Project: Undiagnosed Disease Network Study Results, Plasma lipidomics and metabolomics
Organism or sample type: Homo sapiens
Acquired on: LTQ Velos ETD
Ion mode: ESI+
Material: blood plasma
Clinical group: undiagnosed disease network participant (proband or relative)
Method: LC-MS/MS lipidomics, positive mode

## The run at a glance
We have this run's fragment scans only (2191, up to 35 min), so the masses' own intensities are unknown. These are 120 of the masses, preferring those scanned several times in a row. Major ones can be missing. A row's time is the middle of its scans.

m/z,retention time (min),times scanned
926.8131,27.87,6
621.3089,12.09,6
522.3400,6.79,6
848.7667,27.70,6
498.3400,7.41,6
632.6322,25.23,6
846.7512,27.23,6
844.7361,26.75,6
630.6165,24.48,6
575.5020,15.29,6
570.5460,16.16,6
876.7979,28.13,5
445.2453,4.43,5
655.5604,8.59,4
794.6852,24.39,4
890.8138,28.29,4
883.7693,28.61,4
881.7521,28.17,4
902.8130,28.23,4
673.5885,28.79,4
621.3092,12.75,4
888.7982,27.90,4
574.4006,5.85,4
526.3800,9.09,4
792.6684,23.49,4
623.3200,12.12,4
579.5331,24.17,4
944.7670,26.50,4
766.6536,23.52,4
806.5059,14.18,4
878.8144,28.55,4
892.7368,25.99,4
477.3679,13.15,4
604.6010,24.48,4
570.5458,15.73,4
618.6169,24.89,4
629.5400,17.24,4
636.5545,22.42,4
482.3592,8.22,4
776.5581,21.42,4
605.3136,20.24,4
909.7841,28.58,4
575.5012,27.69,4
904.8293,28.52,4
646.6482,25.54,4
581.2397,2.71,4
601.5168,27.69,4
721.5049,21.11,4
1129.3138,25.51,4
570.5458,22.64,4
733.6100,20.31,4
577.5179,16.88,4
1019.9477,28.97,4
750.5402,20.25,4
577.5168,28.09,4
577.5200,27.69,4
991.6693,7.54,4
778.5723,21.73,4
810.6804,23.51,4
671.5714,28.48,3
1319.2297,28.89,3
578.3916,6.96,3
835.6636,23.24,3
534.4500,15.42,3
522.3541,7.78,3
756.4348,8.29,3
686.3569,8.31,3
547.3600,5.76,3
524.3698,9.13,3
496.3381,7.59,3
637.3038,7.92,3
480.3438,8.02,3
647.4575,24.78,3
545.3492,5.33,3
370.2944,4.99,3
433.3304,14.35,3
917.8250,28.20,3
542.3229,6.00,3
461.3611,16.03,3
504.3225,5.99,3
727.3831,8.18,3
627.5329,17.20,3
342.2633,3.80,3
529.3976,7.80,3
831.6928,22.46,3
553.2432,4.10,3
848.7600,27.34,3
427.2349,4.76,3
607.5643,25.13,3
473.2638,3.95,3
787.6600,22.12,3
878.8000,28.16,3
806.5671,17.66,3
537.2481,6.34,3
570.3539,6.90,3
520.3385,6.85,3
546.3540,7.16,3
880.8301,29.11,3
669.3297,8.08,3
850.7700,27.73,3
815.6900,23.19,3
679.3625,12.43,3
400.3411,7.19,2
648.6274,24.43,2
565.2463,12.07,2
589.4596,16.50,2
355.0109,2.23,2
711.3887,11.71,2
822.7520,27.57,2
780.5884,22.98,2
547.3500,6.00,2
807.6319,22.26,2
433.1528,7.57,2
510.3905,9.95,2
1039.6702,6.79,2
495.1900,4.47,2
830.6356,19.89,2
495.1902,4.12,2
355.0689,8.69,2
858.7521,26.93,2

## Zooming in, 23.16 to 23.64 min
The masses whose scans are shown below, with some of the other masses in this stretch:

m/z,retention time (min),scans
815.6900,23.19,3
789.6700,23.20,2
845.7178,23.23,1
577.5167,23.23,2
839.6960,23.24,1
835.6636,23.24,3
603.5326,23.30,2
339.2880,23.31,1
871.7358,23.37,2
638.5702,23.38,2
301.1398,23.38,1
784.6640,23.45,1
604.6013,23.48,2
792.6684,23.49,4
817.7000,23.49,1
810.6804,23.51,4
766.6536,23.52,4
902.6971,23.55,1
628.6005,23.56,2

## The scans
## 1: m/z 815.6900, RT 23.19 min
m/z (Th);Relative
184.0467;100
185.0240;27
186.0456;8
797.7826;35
Ion formula probably C47H94N2O6P+. The selected precursor is its M+2 isotope peak.

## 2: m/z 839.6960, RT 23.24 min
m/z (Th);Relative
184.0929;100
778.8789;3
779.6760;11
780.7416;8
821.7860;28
Ion formula probably C49H96N2O6P+. A better scan would help confirm this.

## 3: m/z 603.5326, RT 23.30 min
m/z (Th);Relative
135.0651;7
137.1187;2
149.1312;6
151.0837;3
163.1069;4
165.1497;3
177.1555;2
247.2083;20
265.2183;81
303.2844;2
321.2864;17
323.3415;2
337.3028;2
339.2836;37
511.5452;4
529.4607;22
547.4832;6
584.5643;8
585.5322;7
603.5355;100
Ion formula probably C39H71O4+.

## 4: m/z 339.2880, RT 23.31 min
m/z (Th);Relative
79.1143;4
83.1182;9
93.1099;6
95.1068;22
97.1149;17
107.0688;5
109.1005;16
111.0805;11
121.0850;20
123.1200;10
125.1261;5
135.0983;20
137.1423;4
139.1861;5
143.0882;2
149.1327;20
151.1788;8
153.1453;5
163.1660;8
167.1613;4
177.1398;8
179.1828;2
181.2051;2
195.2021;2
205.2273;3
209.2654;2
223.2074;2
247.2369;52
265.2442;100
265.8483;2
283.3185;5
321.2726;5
Ion formula probably C21H39O3+. Some main peaks are unassigned, so the spectrum may be mixed.

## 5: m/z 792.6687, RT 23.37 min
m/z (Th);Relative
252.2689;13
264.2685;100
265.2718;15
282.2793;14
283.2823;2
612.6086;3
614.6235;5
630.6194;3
Tentatively the lipid HexCer 42:2;O2 (C48H91NO8, [M+H-H2O]+). (p = 0.70).
Peak formulas, by exact mass:
- m/z 614.6235 C42H80NO+
- m/z 282.2793 C18H36NO+
- m/z 264.2685 C18H34N+
- m/z 252.2689 C17H34N+

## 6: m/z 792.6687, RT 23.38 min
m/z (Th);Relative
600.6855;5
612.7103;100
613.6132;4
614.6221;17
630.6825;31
The ion is C48H90NO7+. A better scan would help confirm this. Some main peaks are unassigned, so the spectrum may be mixed.

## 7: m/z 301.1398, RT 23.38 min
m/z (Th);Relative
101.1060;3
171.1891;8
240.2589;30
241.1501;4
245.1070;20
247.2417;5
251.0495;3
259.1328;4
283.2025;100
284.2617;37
The ion is C16H22NaO4+. This ion alone may not settle the call.

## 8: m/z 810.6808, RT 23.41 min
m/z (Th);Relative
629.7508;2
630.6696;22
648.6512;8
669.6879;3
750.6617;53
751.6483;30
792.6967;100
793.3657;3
Ion formula probably C48H92NO8+. A better scan would help confirm this.

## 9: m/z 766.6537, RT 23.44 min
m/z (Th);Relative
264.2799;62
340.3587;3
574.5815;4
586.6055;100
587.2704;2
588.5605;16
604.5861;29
C46H88NO7+; most likely C46H89NO8 as [M+H-H2O]+. No structure assigned. A better scan would help confirm this. (p = 0.92).
Peak formulas, by exact mass:
- m/z 588.5605 C43H72+•

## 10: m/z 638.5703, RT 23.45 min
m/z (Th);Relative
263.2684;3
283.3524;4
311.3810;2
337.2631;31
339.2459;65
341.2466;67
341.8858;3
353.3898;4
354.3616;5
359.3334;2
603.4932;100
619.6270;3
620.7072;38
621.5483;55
Ion formula probably C39H76NO5+. A better scan would help confirm this. Some main peaks are unassigned, so the spectrum may be mixed.

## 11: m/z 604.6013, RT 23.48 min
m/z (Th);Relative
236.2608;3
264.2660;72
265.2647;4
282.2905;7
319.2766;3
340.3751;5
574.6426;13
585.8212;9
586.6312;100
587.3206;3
Ion formula probably C40H78NO2+. Some main peaks are unassigned, so the spectrum may be mixed.

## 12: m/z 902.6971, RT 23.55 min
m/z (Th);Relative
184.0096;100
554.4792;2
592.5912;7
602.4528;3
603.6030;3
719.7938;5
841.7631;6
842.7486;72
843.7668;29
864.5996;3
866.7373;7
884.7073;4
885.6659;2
Ion formula probably C54H97NO7P+. A better scan would help confirm this. Some main peaks are unassigned, so the spectrum may be mixed.

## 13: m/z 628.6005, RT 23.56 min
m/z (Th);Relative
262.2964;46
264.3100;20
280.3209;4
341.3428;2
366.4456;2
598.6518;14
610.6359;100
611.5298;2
Reads as inorganic or metal-containing ion. (p = 0.80)

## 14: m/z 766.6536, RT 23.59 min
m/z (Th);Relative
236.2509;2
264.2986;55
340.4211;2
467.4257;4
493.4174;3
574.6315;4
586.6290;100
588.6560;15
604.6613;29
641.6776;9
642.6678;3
C46H88NO7+; most likely C46H89NO8 as [M+H-H2O]+. No structure assigned. A better scan would help confirm this. (p = 0.92).
Peak formulas, by exact mass:
- m/z 586.6290 C41H80N+

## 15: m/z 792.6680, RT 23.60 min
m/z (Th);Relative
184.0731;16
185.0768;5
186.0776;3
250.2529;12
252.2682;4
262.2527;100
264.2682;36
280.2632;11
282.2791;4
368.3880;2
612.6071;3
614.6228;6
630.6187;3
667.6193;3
Tentatively the lipid HexCer 42:2;O2 (C48H91NO8, [M+H-H2O]+). (p = 0.61).
Peak formulas, by exact mass:
- m/z 614.6228 C42H80NO+
- m/z 282.2791 C18H36NO+
- m/z 280.2632 C18H34NO+
- m/z 264.2682 C18H34N+
- m/z 262.2527 C18H32N+
- m/z 252.2682 C17H34N+
- m/z 250.2529 C17H32N+

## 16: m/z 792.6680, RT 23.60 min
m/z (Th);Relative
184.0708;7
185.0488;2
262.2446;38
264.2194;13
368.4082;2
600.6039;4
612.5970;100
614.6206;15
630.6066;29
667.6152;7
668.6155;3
The ion is C48H90NO7+. A better scan would help confirm this.

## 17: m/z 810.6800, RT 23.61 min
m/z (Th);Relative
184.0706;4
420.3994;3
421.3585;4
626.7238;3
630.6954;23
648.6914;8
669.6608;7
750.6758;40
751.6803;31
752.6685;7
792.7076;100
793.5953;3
Ion formula probably C48H92NO8+. Some main peaks are unassigned, so the spectrum may be mixed.

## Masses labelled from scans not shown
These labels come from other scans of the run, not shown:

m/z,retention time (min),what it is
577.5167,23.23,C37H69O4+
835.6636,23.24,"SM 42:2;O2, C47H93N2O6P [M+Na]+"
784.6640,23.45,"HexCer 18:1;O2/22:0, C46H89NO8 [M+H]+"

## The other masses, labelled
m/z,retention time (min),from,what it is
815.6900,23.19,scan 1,perhaps an isotope peak of C47H94N2O6P+
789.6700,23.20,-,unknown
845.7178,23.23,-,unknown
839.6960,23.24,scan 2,tentatively C49H96N2O6P+
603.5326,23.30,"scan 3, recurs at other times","tentatively C39H71O4+ (perhaps background, or a peak's tail)"
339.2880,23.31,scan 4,tentatively C21H39O3+ (the spectrum may be mixed)
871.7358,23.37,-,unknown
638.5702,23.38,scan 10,tentatively C39H76NO5+ (the spectrum may be mixed)
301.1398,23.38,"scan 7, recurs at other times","probably C16H22NaO4+ (perhaps background, or a peak's tail)"
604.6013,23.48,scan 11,tentatively C40H78NO2+ (the spectrum may be mixed)
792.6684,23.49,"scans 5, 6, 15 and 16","tentatively HexCer 42:2;O2, C48H91NO8 [M+H-H2O]+"
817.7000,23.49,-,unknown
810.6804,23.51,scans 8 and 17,tentatively C48H92NO8+
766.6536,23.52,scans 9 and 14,probably C46H89NO8 [M+H-H2O]+
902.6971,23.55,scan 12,tentatively C54H97NO7P+ (the spectrum may be mixed)
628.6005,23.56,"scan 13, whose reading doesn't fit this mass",unknown